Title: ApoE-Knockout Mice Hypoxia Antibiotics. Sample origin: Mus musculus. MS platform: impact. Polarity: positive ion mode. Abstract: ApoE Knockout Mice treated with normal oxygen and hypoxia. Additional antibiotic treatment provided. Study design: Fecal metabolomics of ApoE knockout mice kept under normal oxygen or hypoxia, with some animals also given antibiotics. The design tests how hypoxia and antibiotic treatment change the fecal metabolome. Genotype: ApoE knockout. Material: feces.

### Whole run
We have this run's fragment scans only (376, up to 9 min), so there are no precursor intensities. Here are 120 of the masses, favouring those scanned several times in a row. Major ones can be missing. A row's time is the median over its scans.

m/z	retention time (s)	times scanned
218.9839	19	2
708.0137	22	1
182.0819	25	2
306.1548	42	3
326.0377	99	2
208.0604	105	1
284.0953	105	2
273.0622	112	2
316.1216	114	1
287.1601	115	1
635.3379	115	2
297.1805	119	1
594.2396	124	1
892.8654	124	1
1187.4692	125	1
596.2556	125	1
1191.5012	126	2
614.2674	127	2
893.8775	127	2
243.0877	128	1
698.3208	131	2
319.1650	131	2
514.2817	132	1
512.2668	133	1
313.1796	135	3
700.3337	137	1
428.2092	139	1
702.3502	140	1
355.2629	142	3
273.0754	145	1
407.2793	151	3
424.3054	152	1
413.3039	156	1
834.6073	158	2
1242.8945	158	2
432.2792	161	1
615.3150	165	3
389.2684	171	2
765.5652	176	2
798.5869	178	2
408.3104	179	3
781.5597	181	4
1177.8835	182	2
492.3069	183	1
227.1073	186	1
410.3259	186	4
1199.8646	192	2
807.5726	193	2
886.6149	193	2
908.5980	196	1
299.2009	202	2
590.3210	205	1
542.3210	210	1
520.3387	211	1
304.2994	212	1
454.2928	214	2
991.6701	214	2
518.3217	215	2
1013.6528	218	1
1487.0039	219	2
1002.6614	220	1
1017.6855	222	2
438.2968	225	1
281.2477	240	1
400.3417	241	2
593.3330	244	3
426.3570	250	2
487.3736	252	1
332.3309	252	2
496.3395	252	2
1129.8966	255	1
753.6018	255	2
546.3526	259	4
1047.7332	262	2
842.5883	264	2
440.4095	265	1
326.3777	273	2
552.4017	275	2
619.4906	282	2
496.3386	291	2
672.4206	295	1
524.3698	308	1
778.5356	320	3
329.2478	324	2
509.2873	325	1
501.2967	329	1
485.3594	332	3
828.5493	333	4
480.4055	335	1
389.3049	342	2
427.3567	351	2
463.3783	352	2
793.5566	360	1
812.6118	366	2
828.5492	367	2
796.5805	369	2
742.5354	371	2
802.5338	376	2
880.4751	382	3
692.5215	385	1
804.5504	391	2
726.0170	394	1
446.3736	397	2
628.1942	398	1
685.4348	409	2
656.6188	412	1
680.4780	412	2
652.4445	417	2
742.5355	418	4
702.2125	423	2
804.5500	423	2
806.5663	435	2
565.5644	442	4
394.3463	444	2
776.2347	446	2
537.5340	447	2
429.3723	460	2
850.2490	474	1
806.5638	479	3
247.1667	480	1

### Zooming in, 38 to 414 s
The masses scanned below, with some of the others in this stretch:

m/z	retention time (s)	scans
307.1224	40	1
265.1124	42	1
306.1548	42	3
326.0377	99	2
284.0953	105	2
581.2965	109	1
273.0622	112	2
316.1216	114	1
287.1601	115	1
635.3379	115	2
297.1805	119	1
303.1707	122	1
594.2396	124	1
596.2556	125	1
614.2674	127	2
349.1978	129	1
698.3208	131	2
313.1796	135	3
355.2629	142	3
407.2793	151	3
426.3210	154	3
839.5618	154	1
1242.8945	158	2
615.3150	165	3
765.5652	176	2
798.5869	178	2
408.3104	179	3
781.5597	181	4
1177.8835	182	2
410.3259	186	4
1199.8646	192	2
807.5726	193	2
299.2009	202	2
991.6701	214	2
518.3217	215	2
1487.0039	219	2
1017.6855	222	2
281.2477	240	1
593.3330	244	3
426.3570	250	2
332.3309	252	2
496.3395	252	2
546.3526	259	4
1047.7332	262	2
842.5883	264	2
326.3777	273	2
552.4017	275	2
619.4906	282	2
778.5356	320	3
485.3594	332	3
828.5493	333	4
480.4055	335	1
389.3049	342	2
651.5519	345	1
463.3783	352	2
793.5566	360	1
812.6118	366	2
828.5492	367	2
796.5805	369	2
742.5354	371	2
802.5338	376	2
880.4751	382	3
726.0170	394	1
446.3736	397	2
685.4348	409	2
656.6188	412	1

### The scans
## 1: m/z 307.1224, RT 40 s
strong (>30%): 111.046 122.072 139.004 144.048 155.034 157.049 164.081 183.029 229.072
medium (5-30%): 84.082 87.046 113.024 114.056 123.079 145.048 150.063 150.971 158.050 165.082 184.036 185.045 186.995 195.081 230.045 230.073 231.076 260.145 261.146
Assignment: Best ion formula, uncertain: C14H19N4O2S+. A better scan would help confirm this.

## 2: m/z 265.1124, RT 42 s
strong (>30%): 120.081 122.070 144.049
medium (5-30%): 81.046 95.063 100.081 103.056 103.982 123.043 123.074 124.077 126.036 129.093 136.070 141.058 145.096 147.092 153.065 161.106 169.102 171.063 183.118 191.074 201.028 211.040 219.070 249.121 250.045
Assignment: Composition C12H17N4OS+; not identified further. A better scan would help confirm this.

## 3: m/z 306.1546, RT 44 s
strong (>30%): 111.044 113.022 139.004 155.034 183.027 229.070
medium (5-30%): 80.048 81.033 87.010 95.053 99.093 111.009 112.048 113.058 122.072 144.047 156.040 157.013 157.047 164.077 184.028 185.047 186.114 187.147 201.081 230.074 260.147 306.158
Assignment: Best ion formula, uncertain: C13H24NO7+. A better scan would help confirm this.

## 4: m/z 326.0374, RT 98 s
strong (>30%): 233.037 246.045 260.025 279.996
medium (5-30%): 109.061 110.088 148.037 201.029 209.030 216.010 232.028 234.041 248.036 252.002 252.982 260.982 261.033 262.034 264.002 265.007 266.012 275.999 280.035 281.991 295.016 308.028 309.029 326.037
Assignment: Likely Urothion, CSc1c(C(O)CO)sc2nc3nc(N)[nH]c(=O)c3nc12 (C11H11N5O3S2, [M+H]+). (p = 0.74).
Peak assignments: 326.037 C11H12N5O3S2+ precursor; 308.028 C11H10N5O2S2+ (H2O lost); 279.996 C9H6N5O2S2+ (C2H6O lost); 265.007 C9H7N5OS2+•; 264.002 C9H6N5OS2+ from *c1sc2nc3nc(N)[nH]c(=O)c3nc2c1SC; 261.033 C10H7N5O2S+•; 260.025 C10H6N5O2S+; 252.002 C8H6N5OS2+ (C3H6O2 lost); 248.036 C10H8N4O2S+•; 246.045 C10H8N5OS+ (CH4O2S lost); 232.028 C9H6N5OS+ (C2H6O2S lost)
Candidates for C11H11N5O3S2 [M+H]+, with the chance of each: Urothion, CSc1c(C(O)CO)sc2nc3nc(N)[nH]c(=O)c3nc12 (74%); other (26%)

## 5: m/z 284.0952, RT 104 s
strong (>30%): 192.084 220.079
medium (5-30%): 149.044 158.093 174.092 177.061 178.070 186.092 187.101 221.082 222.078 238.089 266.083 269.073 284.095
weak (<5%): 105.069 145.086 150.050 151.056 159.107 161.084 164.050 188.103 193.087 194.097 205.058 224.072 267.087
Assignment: Likely formula C13H17NO4S ([M+H]+, ion C13H18NO4S+). (p = 0.89).
Peak assignments: 284.095 C13H18NO4S+ precursor; 266.083 C13H16NO3S+ (H2O lost); 238.089 C12H16NO2S+ (CH2O2 lost); 220.079 C12H14NOS+ (CH2O2 + H2O lost); 192.084 C11H14NS+ (C2H4O4 lost); 186.092 C12H12NO+; 178.070 C10H12NS+ (C3H6O4 lost); 174.092 C11H12NO+ (C2H6O3S lost)

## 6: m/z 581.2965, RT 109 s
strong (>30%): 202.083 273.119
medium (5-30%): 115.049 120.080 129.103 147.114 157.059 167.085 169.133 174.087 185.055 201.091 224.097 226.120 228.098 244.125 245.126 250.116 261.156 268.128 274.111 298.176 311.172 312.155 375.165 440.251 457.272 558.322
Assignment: By mass alone: 120.080 C8H10N+.

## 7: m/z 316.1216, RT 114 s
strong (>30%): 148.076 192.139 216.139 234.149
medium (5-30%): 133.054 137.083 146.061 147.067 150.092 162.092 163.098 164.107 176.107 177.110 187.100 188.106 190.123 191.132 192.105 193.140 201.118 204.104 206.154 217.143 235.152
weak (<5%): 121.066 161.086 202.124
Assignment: Formula candidates: C14H22NO5S+ 0.57. Top candidate: [M+H]+ of C14H21NO5S. Assuming C14H22NO5S+: fragment formulas: 234.149 C14H20NO2+, 216.139 C14H18NO+, 206.154 C13H20NO+, 204.104 C9H18NO2S+, 202.124 C13H16NO+, 192.139 C12H18NO+, 192.105 C8H18NO2S+, 190.123 C12H16NO+, 188.106 C12H14NO+, 176.107 C11H14NO+, 164.107 C10H14NO+, 162.092 C10H12NO+, 150.092 C9H12NO+, 148.076 C9H10NO+, 146.061 C9H8NO+, 121.066 C8H9O+.

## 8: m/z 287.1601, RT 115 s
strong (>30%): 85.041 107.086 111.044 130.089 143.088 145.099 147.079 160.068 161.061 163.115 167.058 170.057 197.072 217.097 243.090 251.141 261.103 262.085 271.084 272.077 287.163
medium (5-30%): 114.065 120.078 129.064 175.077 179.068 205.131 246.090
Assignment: By mass alone: 107.086 C8H11+, 85.041 C3H5N2O+.

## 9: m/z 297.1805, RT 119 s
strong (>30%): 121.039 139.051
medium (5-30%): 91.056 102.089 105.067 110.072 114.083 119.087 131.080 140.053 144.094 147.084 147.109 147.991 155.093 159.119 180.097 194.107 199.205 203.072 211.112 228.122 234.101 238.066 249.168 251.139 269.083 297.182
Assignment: Best ion formula, uncertain: C15H25N2O4+. This ion alone may not settle the call.

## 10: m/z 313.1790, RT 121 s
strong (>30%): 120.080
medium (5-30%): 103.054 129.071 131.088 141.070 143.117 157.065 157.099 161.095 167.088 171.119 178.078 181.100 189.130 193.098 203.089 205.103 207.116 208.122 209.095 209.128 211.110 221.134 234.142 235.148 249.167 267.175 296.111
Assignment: Losses from the precursor: CH2O2 to 267.175. By mass alone: 141.070 C11H9+, 103.054 C8H7+.

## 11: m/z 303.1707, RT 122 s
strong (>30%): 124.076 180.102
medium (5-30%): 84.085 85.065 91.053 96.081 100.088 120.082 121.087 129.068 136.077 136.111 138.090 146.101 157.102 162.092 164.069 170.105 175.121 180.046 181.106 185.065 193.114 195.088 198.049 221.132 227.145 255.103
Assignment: Likely formula C17H22N2O3 ([M+H]+, ion C17H23N2O3+). A better scan would help confirm this. (p = 0.77).
Peak assignments: 180.102 C10H14NO2+ (C7H9NO lost); 162.092 C10H12NO+ (C7H11NO2 lost); 157.102 C12H13+ (C5H10N2O3 lost); 124.076 C7H10NO+ (C10H13NO2 lost); 96.081 C6H10N+; 91.053 C7H7+; 85.065 C5H9O+

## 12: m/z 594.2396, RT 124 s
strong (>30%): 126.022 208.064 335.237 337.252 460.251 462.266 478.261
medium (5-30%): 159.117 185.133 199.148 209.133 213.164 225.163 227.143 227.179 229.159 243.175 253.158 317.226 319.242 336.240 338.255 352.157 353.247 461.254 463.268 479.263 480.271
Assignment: Best ion formula, uncertain: C26H44NO10S2+. (p = 0.64).
Peak assignments: 460.251 C23H40O7S+•; 353.247 C24H33O2+; 352.157 C18H26NO4S+; 337.252 C24H33O+; 335.237 C24H31O+; 319.242 C24H31+; 317.226 C24H29+; 253.158 C18H21O+; 243.175 C17H23O+; 229.159 C16H21O+; 227.179 C17H23+; 227.143 C16H19O+; 225.163 C17H21+; 213.164 C16H21+; 209.133 C16H17+; 208.064 C7H14NO4S+; 199.148 C15H19+; 185.133 C14H17+; 159.117 C12H15+; 126.022 C2H8NO3S+

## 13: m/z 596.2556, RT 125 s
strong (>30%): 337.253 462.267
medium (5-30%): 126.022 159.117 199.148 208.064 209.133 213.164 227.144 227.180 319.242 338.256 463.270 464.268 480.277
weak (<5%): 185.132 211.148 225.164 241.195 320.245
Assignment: [M+H]+ of C26H45NO10S2; a weak lead is 3-Sulfocholyltaurine, CC(CCC(=O)NCCS(=O)(=O)O)C1CCC2C3C(O)CC4CC(OS(=O)(=O)O)CCC4(C)C3CC(O)C12C or something close to it. (p = 0.53).
Peak assignments: 462.267 C22H40NO9+ (C4H6OS2 lost); 337.253 C24H33O+; 319.242 C24H31+; 241.195 C18H25+; 227.180 C17H23+; 227.144 C16H19O+; 213.164 C16H21+; 209.133 C16H17+; 208.064 C7H14NO4S+; 199.148 C15H19+; 159.117 C12H15+; 126.022 C2H8NO3S+
Candidates for C26H45NO10S2 [M+H]+, with the chance of each: 3-Sulfocholyltaurine, CC(CCC(=O)NCCS(=O)(=O)O)C1CCC2C3C(O)CC4CC(OS(=O)(=O)O)CCC4(C)C3CC(O)C12C (40%); CC(CCC(=O)NCCS(=O)(=O)O)C1CCC2C3C(OS(=O)(=O)O)CC4CC(O)CCC4(C)C3CC(O)C12C (13%); CC(CCC(=O)NCCS(=O)(=O)O)C1CCC2C3C(OS(=O)(=O)O)C(O)C4CC(O)CCC4(C)C3CCC12C (6%); other (41%)

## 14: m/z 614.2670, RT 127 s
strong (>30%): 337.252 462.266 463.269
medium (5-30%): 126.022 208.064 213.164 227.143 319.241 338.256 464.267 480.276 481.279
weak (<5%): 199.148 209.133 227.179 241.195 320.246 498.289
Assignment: Best ion formula, uncertain: C26H48NO11S2+. This ion alone may not settle the call. (p = 0.75).
Peak assignments: 337.252 C24H33O+; 319.241 C24H31+; 227.179 C17H23+; 227.143 C16H19O+; 213.164 C16H21+; 209.133 C16H17+; 208.064 C7H14NO4S+; 126.022 C2H8NO3S+

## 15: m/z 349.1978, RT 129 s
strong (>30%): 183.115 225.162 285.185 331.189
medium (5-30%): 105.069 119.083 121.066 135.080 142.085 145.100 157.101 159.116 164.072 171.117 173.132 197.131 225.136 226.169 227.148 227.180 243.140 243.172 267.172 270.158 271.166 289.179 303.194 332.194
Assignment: Best ion formula, uncertain: C18H30NaO5+. The call may need more than this one scan. (p = 0.54).
Peak assignments: 331.189 C18H28NaO4+ (H2O lost); 303.194 C17H28NaO3+ (CH2O2 lost); 289.179 C16H26NaO3+ (C2H4O2 lost); 271.166 C16H24NaO2+ (C2H6O3 lost); 243.172 C15H24NaO+ (C3H6O4 lost); 227.180 C17H23+; 173.132 C13H17+; 171.117 C13H15+; 159.116 C12H15+; 157.101 C12H13+; 135.080 C9H11O+; 105.069 C8H9+

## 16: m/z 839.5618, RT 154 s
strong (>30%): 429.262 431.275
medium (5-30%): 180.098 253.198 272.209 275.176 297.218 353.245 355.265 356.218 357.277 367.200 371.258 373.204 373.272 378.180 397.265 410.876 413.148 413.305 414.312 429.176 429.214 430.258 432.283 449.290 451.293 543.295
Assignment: Best ion formula, uncertain: C48H80NaO10+. (p = 0.81).
Peak assignments: 451.293 C22H43O9+; 429.214 C21H33O9+; 355.265 C24H35O2+; 297.218 C19H30NaO+

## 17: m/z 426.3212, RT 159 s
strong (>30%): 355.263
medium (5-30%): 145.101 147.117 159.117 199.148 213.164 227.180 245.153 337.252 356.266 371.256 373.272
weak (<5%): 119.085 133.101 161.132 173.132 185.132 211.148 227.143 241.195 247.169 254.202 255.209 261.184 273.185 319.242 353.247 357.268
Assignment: [M+NH4]+ of C24H40O5. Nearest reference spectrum cholic acid, CC(CCC(=O)O)C1CCC2C3C(O)CC4CC(O)CCC4(C)C3CC(O)C12C; the fit is partial, so an isomer is as likely.
Peak assignments: 355.263 C24H35O2+; 337.252 C24H33O+; 227.180 C17H23+; 227.143 C16H19O+; 213.164 C16H21+; 211.148 C16H19+; 199.148 C15H19+; 185.132 C14H17+; 173.132 C13H17+; 161.132 C12H17+; 159.117 C12H15+; 147.117 C11H15+; 145.101 C11H13+; 133.101 C10H13+; 119.085 C9H11+

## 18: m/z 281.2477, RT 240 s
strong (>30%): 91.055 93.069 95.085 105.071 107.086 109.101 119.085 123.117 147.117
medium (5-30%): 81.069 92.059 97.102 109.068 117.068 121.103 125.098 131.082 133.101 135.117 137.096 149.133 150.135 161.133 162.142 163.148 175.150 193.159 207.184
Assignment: Composition C18H33O2+; not identified further. A better scan would help confirm this. (p = 0.95).
Peak assignments: 193.159 C13H21O+ (C5H12O lost); 163.148 C12H19+ (C6H14O2 lost); 149.133 C11H17+ (C7H16O2 lost); 147.117 C11H15+; 137.096 C9H13O+ (C9H20O lost); 135.117 C10H15+ (C8H18O2 lost); 133.101 C10H13+; 123.117 C9H15+ (C9H18O2 lost); 119.085 C9H11+; 109.101 C8H13+ (C10H20O2 lost); 107.086 C8H11+ (C10H22O2 lost); 105.071 C8H9+; 97.102 C7H13+ (C11H20O2 lost); 95.085 C7H11+ (C11H22O2 lost); 91.055 C7H7+; 81.069 C6H9+

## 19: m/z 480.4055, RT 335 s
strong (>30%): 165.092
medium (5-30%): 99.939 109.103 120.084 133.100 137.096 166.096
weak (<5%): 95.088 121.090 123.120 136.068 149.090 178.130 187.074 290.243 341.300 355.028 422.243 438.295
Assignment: Best ion formula, uncertain: C29H54NO4+. A better scan would help confirm this.

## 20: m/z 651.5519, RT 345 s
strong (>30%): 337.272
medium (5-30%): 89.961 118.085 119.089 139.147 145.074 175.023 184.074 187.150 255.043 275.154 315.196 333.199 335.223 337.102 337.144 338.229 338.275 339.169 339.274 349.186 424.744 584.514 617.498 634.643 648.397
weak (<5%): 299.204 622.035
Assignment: Composition C38H76NaO6+; not identified further. A better scan would help confirm this. (p = 0.92)

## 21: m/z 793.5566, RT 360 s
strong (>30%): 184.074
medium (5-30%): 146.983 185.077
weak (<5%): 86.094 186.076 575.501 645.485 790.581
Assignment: Best ion formula, uncertain: C45H79NO8P+.

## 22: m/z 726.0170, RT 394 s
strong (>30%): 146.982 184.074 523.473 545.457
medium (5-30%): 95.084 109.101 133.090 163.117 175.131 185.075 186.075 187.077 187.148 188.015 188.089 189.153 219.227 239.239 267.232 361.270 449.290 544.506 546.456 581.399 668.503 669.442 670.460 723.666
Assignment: By mass alone: 109.101 C8H13+.

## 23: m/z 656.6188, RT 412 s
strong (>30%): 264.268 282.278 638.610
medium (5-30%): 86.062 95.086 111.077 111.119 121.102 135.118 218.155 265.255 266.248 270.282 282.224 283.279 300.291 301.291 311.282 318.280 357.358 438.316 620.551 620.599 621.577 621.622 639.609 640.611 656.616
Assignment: Likely formula C40H81NO5 ([M+H]+, ion C40H82NO5+). (p = 0.98).
Peak assignments: 656.616 C40H82NO5+ precursor; 638.610 C40H80NO4+ (H2O lost); 620.599 C40H78NO3+ (2 H2O lost); 318.280 C21H36NO+; 300.291 C18H38NO2+; 282.278 C18H36NO+; 266.248 C17H32NO+; 264.268 C18H34N+; 218.155 C14H20NO+; 135.118 C10H15+; 121.102 C9H13+; 95.086 C7H11+

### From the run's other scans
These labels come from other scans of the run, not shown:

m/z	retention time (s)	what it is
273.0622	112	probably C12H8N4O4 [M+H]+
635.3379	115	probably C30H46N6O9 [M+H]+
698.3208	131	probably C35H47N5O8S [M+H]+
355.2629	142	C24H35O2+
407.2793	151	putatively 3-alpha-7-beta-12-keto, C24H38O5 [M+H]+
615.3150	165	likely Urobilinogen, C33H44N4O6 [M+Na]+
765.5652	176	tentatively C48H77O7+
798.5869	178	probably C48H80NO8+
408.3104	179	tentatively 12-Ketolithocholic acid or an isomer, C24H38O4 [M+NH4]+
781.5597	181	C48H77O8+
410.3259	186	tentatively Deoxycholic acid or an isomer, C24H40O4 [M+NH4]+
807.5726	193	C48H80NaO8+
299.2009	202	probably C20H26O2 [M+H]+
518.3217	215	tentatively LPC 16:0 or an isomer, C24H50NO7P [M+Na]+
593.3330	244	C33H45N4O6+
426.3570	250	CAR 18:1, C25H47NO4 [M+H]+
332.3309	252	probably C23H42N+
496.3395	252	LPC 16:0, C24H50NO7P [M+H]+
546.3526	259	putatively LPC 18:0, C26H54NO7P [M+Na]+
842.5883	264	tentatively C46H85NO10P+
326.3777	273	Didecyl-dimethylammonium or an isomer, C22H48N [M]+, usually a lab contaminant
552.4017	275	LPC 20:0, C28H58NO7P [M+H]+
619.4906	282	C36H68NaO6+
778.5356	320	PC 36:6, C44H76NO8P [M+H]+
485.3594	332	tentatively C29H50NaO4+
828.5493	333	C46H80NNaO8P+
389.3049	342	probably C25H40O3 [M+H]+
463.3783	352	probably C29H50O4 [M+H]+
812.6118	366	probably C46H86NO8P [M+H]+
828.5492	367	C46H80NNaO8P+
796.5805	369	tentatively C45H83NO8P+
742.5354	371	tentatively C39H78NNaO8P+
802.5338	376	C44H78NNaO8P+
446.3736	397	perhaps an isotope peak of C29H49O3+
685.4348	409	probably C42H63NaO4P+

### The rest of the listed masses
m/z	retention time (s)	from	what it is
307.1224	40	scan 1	tentatively C14H19N4O2S+
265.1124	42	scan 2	probably C12H17N4OS+
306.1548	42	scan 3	tentatively C13H24NO7+
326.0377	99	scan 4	likely Urothion, C11H11N5O3S2 [M+H]+
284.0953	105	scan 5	probably C13H17NO4S [M+H]+
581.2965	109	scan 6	unknown
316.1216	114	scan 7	unknown
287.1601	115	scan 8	unknown
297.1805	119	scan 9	tentatively C15H25N2O4+
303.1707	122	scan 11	probably C17H22N2O3 [M+H]+
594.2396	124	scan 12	tentatively C26H44NO10S2+
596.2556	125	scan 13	tentatively 3-Sulfocholyltaurine or an isomer, C26H45NO10S2 [M+H]+
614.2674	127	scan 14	tentatively C26H48NO11S2+
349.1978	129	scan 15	tentatively C18H30NaO5+
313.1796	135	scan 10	unknown
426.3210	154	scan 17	tentatively cholic acid or an isomer, C24H40O5 [M+NH4]+
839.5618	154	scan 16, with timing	probably [2M+Na]+ of the molecule that gives 426.3210 (tentatively cholic acid or an isomer)
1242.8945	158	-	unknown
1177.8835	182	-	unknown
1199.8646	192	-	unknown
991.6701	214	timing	probably [2M+H]+ of the molecule that gives 518.3217 (tentatively LPC 16:0 or an isomer)
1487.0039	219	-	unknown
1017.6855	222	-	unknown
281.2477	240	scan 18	probably C18H33O2+
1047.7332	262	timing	probably [2M+H]+ of the molecule that gives 546.3526 (putatively LPC 18:0)
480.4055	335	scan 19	tentatively C29H54NO4+
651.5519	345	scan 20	probably C38H76NaO6+
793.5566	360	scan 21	perhaps an isotope peak of C45H79NO8P+
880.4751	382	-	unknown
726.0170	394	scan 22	unknown
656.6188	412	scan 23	probably C40H81NO5 [M+H]+

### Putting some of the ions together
- At 154 s, 2 masses probably come from one molecule, tentatively cholic acid or an isomer (C24H40O5): 426.3210 [M+NH4]+ and 839.5618 [2M+Na]+.
- At 215 s, 2 masses probably come from one molecule, tentatively LPC 16:0 or an isomer (C24H50NO7P): 518.3217 [M+Na]+ and 991.6701 [2M+H]+.
- At 259 s, 2 masses probably come from one molecule, putatively LPC 18:0 (C26H54NO7P): 546.3526 [M+Na]+ and 1047.7332 [2M+H]+.